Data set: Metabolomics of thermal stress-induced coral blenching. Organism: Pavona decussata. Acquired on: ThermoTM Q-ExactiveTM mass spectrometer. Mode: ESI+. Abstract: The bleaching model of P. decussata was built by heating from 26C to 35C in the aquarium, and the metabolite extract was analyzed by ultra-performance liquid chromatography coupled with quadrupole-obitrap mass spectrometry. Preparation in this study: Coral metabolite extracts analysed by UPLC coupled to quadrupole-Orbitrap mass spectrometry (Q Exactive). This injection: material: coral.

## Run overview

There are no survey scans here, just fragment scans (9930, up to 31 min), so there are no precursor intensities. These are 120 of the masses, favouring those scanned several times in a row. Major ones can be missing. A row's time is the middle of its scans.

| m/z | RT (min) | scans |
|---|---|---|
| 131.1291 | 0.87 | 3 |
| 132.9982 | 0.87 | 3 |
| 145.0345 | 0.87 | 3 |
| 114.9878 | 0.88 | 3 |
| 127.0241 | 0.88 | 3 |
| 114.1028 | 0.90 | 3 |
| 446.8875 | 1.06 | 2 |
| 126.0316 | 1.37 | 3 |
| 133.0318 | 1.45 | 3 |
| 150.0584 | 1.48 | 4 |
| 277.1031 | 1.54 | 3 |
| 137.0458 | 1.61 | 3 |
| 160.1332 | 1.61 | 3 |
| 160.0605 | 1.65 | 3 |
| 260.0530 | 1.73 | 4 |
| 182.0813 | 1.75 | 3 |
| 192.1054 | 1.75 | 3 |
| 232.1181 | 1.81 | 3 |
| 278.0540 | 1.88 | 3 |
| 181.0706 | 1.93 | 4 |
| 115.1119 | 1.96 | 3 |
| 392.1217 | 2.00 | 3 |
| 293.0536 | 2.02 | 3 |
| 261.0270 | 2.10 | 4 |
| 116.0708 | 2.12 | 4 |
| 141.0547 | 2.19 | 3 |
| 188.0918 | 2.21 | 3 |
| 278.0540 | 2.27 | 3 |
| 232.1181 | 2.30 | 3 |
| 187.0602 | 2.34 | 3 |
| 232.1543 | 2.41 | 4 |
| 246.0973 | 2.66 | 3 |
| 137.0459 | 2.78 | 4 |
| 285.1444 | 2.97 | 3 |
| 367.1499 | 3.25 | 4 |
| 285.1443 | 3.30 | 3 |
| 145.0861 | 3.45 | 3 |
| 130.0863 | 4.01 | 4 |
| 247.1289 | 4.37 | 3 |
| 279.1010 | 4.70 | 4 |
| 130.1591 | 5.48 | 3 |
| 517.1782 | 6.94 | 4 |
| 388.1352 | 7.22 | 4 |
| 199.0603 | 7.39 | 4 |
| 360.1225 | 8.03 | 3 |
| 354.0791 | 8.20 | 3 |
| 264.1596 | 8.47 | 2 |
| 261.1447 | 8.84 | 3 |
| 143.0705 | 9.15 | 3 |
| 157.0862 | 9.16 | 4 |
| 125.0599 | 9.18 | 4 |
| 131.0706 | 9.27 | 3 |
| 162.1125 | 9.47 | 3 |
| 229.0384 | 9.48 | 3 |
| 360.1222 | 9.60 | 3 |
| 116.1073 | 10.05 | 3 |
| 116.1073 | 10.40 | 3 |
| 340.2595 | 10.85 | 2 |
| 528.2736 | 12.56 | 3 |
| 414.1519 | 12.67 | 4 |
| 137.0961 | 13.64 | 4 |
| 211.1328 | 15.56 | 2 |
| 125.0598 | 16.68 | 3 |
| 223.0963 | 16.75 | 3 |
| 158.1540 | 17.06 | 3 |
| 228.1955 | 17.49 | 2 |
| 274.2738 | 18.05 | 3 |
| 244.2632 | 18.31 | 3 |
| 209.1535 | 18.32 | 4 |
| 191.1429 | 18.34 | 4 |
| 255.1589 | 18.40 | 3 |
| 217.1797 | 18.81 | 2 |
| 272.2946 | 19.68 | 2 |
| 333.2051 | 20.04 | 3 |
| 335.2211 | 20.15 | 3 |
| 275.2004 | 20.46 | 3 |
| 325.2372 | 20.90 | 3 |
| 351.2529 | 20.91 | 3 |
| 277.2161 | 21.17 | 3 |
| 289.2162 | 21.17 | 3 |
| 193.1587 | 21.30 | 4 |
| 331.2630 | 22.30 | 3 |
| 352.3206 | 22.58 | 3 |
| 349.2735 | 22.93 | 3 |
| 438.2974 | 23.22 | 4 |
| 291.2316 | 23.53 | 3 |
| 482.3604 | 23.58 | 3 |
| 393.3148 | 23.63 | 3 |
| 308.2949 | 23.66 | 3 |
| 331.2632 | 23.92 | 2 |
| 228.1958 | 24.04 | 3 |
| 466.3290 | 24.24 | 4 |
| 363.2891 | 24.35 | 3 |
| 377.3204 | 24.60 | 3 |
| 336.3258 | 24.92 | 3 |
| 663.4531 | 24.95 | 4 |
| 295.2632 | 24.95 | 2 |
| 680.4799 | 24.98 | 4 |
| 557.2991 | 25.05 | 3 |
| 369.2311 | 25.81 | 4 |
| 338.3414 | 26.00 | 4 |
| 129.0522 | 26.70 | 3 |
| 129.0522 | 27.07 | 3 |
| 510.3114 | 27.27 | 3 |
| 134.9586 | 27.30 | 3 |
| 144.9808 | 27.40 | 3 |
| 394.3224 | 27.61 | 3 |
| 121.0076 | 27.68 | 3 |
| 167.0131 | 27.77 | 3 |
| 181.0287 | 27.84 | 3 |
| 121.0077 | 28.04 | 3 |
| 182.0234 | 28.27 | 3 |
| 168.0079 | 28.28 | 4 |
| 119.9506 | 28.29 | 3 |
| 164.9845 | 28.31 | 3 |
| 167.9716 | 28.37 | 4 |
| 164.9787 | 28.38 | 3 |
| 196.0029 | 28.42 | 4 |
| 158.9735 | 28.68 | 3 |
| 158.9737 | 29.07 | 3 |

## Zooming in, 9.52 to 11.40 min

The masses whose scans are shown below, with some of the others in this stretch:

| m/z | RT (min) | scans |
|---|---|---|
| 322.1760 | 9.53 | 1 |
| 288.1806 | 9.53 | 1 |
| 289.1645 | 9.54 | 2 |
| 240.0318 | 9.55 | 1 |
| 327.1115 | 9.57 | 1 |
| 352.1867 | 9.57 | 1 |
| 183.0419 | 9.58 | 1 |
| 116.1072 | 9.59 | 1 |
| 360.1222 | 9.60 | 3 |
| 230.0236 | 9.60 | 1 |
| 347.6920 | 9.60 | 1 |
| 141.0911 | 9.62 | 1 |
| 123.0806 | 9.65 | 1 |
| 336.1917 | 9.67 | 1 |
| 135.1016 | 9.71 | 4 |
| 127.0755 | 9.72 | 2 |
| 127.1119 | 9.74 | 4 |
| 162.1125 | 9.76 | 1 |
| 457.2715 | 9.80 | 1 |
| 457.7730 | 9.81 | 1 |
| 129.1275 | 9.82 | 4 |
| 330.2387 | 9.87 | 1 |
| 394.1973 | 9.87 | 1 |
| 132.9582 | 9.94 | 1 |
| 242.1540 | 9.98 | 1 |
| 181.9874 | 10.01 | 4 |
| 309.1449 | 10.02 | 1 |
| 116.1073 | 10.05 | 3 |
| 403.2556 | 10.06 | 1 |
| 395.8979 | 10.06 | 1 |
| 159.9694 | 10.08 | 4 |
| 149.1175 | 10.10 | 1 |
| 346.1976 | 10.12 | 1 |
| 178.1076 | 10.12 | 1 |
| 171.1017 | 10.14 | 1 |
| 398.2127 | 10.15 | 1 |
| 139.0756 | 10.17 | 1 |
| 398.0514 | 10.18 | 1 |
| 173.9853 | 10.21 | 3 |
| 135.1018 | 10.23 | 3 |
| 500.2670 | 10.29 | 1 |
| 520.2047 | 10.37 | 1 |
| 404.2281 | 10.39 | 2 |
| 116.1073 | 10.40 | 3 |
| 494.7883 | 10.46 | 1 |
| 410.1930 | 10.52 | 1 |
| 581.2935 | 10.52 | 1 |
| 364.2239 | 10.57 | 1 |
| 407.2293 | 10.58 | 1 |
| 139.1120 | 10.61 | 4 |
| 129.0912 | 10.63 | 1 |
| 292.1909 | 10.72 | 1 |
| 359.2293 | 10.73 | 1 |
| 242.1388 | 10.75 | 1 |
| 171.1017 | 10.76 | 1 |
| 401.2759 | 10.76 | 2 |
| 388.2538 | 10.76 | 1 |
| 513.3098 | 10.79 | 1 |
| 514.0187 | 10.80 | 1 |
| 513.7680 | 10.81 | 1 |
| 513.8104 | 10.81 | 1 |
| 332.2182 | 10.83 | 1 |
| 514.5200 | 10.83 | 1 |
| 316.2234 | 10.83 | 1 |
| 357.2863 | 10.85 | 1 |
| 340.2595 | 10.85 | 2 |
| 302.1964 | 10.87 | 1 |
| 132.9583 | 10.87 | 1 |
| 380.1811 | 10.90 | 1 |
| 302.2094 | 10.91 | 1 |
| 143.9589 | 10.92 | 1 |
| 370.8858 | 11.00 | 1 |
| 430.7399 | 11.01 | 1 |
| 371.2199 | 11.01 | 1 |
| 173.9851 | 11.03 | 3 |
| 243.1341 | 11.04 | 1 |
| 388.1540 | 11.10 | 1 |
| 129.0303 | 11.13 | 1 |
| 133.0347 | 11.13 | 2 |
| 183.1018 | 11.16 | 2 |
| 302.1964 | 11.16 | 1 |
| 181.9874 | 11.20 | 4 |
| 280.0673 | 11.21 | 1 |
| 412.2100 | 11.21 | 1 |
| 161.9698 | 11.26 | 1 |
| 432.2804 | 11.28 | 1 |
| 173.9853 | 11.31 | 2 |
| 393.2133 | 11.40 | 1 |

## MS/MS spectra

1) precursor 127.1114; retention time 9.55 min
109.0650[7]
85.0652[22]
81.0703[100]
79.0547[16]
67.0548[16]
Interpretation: Likely formula C8H14O ([M+H]+, ion C8H15O+). (p = 0.91).
Fragment ions:
85.0652: C5H9O+ (C3H6 lost)
81.0703: C6H9+ (C2H6O lost)
79.0547: C6H7+
67.0548: C5H7+ (C3H8O lost)

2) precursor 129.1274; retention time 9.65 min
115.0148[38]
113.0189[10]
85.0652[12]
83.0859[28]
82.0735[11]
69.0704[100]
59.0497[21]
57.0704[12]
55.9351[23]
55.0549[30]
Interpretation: Likely formula C8H16O ([M+H]+, ion C8H17O+). (p = 0.95).
Fragment ions:
85.0652: C5H9O+ (C3H8 lost)
83.0859: C6H11+ (C2H6O lost)
69.0704: C5H9+ (C3H8O lost)
59.0497: C3H7O+ (C5H10 lost)
57.0704: C4H9+ (C4H8O lost)
55.0549: C4H7+ (C4H10O lost)
Possible structures for C8H16O [M+H]+ (probability):
27% 1-Octen-3-ol, C=CC(O)CCCCC
5% 2-methylhept-3-en-2-ol, CCCC=CC(C)(C)O
3% 2-Octen-4-ol, CC=CC(O)CCCC
65% none of these

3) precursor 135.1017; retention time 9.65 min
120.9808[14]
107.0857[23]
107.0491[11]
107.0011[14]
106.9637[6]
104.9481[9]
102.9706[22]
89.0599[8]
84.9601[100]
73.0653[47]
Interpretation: Composition C6H15O3+; not identified further. Much of the strong signal is not assigned to this ion.

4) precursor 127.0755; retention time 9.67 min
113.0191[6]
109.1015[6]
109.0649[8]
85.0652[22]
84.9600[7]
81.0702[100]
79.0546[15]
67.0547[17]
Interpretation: Composition C7H11O2+; not identified further. (p = 1.00).
Fragment ions:
109.0649: C7H9O+ (H2O lost)
85.0652: C5H9O+ (C2H2O lost)
81.0702: C6H9+ (CH2O2 lost)
79.0546: C6H7+ (CH4O2 lost)
67.0547: C5H7+ (C2H4O2 lost)

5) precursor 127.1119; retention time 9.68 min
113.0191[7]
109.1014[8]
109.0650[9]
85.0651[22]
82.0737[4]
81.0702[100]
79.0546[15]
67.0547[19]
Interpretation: Composition C8H15O+; not identified further. (p = 1.00).
Fragment ions:
109.1014: C8H13+ (H2O lost)
85.0651: C5H9O+ (C3H6 lost)
81.0702: C6H9+ (C2H6O lost)
79.0546: C6H7+
67.0547: C5H7+ (C3H8O lost)

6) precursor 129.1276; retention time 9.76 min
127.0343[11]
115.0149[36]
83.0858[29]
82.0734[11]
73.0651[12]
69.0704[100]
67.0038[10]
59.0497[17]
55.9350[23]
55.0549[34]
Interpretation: Likely formula C8H16O ([M+H]+, ion C8H17O+). (p = 0.95).
Fragment ions:
83.0858: C6H11+ (C2H6O lost)
73.0651: C4H9O+ (C4H8 lost)
69.0704: C5H9+ (C3H8O lost)
59.0497: C3H7O+ (C5H10 lost)
55.0549: C4H7+ (C4H10O lost)
Possible structures for C8H16O [M+H]+ (probability):
27% 1-Octen-3-ol, C=CC(O)CCCCC
5% 2-methylhept-3-en-2-ol, CCCC=CC(C)(C)O
3% 2-Octen-4-ol, CC=CC(O)CCCC
65% none of these

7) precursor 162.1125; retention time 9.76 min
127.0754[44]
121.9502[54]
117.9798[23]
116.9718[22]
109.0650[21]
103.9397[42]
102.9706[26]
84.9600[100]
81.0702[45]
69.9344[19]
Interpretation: Best ion formula, uncertain: C7H16NO3+. The call may need more than this one scan. Much of the strong signal is not assigned to this ion.

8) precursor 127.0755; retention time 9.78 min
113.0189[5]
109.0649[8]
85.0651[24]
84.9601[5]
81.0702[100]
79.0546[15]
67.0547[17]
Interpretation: Composition C7H11O2+; not identified further. (p = 1.00).
Fragment ions:
109.0649: C7H9O+ (H2O lost)
85.0651: C5H9O+ (C2H2O lost)
81.0702: C6H9+ (CH2O2 lost)
79.0546: C6H7+ (CH4O2 lost)
67.0547: C5H7+ (C2H4O2 lost)

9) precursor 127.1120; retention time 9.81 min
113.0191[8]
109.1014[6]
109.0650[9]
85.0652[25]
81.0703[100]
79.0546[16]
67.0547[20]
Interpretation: Composition C8H15O+; not identified further. (p = 1.00).
Fragment ions:
109.1014: C8H13+ (H2O lost)
85.0652: C5H9O+ (C3H6 lost)
81.0703: C6H9+ (C2H6O lost)
79.0546: C6H7+
67.0547: C5H7+ (C3H8O lost)

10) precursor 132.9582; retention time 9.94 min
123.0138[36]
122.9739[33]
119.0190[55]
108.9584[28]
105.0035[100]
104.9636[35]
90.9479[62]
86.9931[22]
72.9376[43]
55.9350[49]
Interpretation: Neutral losses: CO to 104.9636, C2H2O to 90.9479, C2H4O2 to 72.9376.

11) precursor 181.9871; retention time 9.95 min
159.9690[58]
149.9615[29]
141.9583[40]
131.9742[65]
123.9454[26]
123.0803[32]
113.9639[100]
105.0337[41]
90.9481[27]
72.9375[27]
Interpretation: Reads as inorganic or metal-containing ion. (p = 0.80)

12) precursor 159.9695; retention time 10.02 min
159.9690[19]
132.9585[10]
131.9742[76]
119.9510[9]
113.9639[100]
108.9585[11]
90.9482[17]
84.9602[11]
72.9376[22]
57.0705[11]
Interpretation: Reads as inorganic or metal-containing ion. (p = 0.80)

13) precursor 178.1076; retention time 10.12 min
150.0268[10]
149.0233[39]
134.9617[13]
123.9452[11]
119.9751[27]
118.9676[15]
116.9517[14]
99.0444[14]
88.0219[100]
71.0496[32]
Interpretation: By mass alone: 71.0496 C4H7O+.

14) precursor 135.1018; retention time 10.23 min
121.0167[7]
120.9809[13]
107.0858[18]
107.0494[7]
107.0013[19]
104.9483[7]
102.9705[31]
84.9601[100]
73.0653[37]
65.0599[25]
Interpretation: Composition C6H15O3+; not identified further. Much of the strong signal is not assigned to this ion.

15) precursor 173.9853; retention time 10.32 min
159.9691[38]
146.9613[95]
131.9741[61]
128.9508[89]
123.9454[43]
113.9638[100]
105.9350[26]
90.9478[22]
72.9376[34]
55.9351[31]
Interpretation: Reads as inorganic or metal-containing ion. (p = 0.80)

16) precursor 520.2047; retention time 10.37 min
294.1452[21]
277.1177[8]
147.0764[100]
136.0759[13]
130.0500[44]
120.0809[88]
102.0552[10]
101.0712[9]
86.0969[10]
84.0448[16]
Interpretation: By mass alone: 147.0764 C5H11N2O3+, 136.0759 C8H10NO+, 130.0500 C5H8NO3+, 120.0809 C8H10N+, 102.0552 C4H8NO2+, 101.0712 C4H9N2O+, 86.0969 C5H12N+, 84.0448 C4H6NO+.

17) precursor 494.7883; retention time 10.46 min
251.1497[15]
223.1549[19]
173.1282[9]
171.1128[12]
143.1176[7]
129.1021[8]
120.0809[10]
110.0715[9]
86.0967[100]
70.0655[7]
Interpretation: By mass alone: 120.0809 C8H10N+, 110.0715 C5H8N3+, 86.0967 C5H12N+, 70.0655 C4H8N+.

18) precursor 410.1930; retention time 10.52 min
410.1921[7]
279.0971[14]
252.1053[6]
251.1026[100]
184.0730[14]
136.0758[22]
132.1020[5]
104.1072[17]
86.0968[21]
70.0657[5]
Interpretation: Likely formula C19H27N3O7 ([M+H]+, ion C19H28N3O7+). (p = 0.96).
Fragment ions:
410.1921: C19H28N3O7+ precursor
279.0971: C13H15N2O5+
251.1026: C12H15N2O4+
136.0758: C8H10NO+
132.1020: C6H14NO2+
104.1072: C5H14NO+
86.0968: C5H12N+
70.0657: C4H8N+
Possible structures for C19H27N3O7 [M+H]+ (probability):
27% Asp-Tyr-Leu, CC(C)CC(NC(=O)C(Cc1ccc(O)cc1)NC(=O)C(N)CC(=O)O)C(=O)O
17% Asp-Tyr-Ile, CCC(C)C(NC(=O)C(Cc1ccc(O)cc1)NC(=O)C(N)CC(=O)O)C(=O)O
56% none of these

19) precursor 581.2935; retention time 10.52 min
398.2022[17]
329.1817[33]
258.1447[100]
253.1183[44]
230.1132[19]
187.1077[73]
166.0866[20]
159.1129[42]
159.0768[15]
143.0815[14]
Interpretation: Best ion formula, uncertain: C26H41N6O9+. (p = 0.57).
Fragment ions:
258.1447: C11H20N3O4+
253.1183: C12H17N2O4+
230.1132: C9H16N3O4+
187.1077: C8H15N2O3+
166.0866: C9H12NO2+
159.1129: C7H15N2O2+
159.0768: C6H11N2O3+
143.0815: C6H11N2O2+

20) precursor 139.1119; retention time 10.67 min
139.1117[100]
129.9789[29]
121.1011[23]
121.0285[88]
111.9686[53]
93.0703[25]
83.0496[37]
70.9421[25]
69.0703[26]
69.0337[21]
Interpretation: Composition C9H15O+; not identified further.

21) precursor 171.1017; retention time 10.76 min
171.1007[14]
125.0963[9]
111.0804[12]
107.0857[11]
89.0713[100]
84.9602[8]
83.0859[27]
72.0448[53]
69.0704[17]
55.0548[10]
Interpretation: Likely formula C9H14O3 ([M+H]+, ion C9H15O3+).

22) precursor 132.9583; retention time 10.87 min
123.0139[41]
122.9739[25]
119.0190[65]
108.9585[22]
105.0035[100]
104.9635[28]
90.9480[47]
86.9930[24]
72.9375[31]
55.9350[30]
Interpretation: Neutral losses: CO to 104.9635, C2H2O to 90.9480, C2H4O2 to 72.9375.

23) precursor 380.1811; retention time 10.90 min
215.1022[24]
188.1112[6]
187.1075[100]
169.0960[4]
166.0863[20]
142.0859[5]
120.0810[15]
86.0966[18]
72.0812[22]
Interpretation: Tentatively Asp-Val-Phe, CC(C)C(NC(=O)C(N)CC(=O)O)C(=O)NC(Cc1ccccc1)C(=O)O or a related isomer (C18H25N3O6, [M+H]+). (p = 0.67). Likely class: Polypeptides.
Fragment ions:
215.1022: C9H15N2O4+
187.1075: C8H15N2O3+
166.0863: C9H12NO2+
142.0859: C7H12NO2+
120.0810: C8H10N+
86.0966: C5H12N+
72.0812: C4H10N+

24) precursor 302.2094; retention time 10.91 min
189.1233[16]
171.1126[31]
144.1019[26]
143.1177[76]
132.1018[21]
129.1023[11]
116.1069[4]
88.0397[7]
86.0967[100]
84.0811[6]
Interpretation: By mass alone: 144.1019 C7H14NO2+, 129.1023 C6H13N2O+, 88.0397 C3H6NO2+, 86.0967 C5H12N+, 84.0811 C5H10N+.

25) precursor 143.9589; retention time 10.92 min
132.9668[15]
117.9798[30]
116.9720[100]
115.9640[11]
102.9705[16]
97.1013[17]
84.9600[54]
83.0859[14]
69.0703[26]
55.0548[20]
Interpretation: Reads as inorganic or metal-containing ion. (p = 0.80)

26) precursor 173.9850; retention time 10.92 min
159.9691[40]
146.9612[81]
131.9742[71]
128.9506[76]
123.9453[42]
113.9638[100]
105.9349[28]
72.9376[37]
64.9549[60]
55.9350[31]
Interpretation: Reads as inorganic or metal-containing ion. (p = 0.80)

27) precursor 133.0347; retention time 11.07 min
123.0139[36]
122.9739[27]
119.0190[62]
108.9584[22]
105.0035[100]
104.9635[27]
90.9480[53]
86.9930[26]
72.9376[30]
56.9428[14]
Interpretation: Likely magnesium adduct ion: MgC3H9O4+. (p = 0.97)

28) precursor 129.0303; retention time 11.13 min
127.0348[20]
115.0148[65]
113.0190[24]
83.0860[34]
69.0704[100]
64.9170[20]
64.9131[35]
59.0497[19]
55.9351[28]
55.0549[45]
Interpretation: Not annotated.

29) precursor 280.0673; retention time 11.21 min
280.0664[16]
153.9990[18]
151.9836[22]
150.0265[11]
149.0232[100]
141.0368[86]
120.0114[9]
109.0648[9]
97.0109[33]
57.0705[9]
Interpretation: Best ion formula, uncertain: C10H18NO4S2+. (p = 0.65).
Fragment ions:
280.0664: C10H18NO4S2+ precursor
153.9990: C3H8NO2S2+
151.9836: C3H6NO2S2+
149.0232: C8H5O3+
141.0368: C7H9OS+
120.0114: C3H6NO2S+
109.0648: C7H9O+
97.0109: C5H5S+
57.0705: C4H9+

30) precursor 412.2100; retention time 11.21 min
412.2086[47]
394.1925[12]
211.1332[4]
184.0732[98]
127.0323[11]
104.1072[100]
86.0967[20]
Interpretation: A weak lead: LPC 9:1;O, C17H34NO8P, [M+H]+. (p = 0.73).
Fragment ions:
412.2086: C17H35NO8P+ precursor
211.1332: C12H19O3+
184.0732: C5H15NO4P+
104.1072: C5H14NO+
86.0967: C5H12N+

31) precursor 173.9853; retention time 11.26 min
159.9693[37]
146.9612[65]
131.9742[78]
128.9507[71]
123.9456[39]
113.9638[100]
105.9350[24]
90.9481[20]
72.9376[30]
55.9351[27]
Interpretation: Reads as inorganic or metal-containing ion. (p = 0.80)

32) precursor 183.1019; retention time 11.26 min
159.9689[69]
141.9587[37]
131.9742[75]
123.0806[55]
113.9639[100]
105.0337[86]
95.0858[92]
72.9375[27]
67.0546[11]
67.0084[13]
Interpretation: Composition C10H15O3+; not identified further. Much of the strong signal is not assigned to this ion.

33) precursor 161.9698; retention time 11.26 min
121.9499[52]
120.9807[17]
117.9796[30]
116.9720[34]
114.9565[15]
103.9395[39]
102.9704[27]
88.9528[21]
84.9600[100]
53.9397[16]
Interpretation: Reads as inorganic or metal-containing ion. (p = 0.80)

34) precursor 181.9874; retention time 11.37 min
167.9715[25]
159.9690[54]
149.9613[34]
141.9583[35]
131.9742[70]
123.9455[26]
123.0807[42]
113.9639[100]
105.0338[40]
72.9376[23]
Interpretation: Reads as inorganic or metal-containing ion. (p = 0.80)

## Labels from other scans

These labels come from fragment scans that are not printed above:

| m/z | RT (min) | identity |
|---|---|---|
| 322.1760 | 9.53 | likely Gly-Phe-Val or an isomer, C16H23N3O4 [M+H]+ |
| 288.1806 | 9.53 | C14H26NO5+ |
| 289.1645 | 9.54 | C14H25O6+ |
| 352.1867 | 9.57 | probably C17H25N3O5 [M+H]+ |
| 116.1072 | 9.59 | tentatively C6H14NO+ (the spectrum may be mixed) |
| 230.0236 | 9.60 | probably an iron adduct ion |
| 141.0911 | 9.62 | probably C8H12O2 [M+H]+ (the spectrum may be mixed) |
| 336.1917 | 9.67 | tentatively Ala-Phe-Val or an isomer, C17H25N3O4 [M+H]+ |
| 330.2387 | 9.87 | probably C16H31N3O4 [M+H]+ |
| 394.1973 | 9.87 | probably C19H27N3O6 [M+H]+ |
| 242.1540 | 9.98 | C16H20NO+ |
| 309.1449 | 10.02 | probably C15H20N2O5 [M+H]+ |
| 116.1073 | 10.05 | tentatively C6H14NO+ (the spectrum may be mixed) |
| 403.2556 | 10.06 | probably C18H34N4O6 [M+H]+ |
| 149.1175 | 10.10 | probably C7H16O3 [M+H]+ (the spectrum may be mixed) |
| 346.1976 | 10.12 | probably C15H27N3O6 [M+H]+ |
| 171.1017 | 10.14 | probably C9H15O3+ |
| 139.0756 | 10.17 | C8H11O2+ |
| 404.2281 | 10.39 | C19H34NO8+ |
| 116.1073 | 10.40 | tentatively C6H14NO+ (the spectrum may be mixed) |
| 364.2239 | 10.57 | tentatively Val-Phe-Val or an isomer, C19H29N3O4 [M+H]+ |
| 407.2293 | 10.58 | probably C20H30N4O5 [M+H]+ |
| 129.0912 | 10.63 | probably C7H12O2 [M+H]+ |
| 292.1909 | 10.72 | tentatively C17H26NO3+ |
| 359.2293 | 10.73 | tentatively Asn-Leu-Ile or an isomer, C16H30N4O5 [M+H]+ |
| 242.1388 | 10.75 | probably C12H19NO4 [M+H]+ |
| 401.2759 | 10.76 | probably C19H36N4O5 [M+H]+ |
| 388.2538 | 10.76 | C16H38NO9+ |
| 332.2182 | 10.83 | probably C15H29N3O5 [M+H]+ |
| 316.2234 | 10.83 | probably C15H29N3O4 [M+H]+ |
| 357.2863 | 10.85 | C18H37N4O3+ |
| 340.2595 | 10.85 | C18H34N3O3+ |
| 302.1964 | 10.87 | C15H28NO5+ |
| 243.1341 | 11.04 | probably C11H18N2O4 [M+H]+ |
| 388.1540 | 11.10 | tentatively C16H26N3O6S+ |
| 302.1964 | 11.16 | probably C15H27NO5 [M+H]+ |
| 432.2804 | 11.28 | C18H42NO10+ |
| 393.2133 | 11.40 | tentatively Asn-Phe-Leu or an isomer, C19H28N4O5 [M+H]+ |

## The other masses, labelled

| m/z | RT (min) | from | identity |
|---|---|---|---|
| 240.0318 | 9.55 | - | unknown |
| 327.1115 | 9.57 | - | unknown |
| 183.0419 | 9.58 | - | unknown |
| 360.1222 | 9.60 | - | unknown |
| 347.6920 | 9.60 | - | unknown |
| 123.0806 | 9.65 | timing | probably [M+H-H2O]+ of the molecule that gives 141.0911 (C8H12O2) |
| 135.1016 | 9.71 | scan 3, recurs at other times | probably C6H15O3+ (the spectrum may be mixed) (perhaps background, or a peak's tail) |
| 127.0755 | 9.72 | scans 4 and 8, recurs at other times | C7H11O2+ (perhaps background, or a peak's tail) |
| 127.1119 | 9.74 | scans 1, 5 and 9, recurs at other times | probably C8H14O [M+H]+ (perhaps background, or a peak's tail) |
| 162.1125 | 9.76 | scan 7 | tentatively C7H16NO3+ (the spectrum may be mixed) |
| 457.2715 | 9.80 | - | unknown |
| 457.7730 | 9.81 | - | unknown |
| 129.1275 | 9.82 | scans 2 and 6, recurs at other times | probably C8H16O [M+H]+ (perhaps background, or a peak's tail) |
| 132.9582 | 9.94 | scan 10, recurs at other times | unknown (perhaps background, or a peak's tail) |
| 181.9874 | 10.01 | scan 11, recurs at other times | probably an inorganic or metal-containing ion (perhaps background, or a peak's tail) |
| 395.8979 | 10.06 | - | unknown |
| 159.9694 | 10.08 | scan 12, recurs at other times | probably an inorganic or metal-containing ion (perhaps background, or a peak's tail) |
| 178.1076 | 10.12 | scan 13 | unknown |
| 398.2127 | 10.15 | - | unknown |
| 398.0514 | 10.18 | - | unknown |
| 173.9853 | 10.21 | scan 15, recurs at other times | probably an inorganic or metal-containing ion (perhaps background, or a peak's tail) |
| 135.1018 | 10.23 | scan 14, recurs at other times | probably C6H15O3+ (the spectrum may be mixed) (perhaps background, or a peak's tail) |
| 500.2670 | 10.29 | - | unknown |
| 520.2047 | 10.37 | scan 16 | unknown |
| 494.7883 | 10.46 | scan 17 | unknown |
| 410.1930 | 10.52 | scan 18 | probably C19H27N3O7 [M+H]+ |
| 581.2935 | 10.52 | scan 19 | tentatively C26H41N6O9+ |
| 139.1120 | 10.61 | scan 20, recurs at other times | probably C9H15O+ (perhaps background, or a peak's tail) |
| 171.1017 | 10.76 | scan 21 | probably C9H14O3 [M+H]+ |
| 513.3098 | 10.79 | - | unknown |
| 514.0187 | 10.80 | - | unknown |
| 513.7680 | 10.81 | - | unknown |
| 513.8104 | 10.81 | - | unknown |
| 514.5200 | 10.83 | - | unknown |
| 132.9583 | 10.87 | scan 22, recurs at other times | unknown (perhaps background, or a peak's tail) |
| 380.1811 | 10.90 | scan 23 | tentatively Asp-Val-Phe or an isomer, C18H25N3O6 [M+H]+ |
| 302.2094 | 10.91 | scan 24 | unknown |
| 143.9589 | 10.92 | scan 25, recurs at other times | probably an inorganic or metal-containing ion (perhaps background, or a peak's tail) |
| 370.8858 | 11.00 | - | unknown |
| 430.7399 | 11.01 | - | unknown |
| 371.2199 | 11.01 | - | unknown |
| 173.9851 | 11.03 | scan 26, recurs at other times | probably an inorganic or metal-containing ion (perhaps background, or a peak's tail) |
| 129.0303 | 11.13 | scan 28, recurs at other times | unknown (perhaps background, or a peak's tail) |
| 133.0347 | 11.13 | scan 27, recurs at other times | probably a magnesium adduct ion (perhaps background, or a peak's tail) |
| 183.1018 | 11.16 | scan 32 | probably C10H15O3+ (the spectrum may be mixed) |
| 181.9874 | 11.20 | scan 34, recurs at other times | probably an inorganic or metal-containing ion (perhaps background, or a peak's tail) |
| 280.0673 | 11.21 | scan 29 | tentatively C10H18NO4S2+ |
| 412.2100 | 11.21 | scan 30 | tentatively LPC 9:1;O, C17H34NO8P [M+H]+ |
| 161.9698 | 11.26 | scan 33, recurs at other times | probably an inorganic or metal-containing ion (perhaps background, or a peak's tail) |
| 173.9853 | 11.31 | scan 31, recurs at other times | probably an inorganic or metal-containing ion (perhaps background, or a peak's tail) |

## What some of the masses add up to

- At 9.62 min, 2 masses probably come from one molecule, C8H12O2: 141.0911 [M+H]+ and 123.0806 [M+H-H2O]+.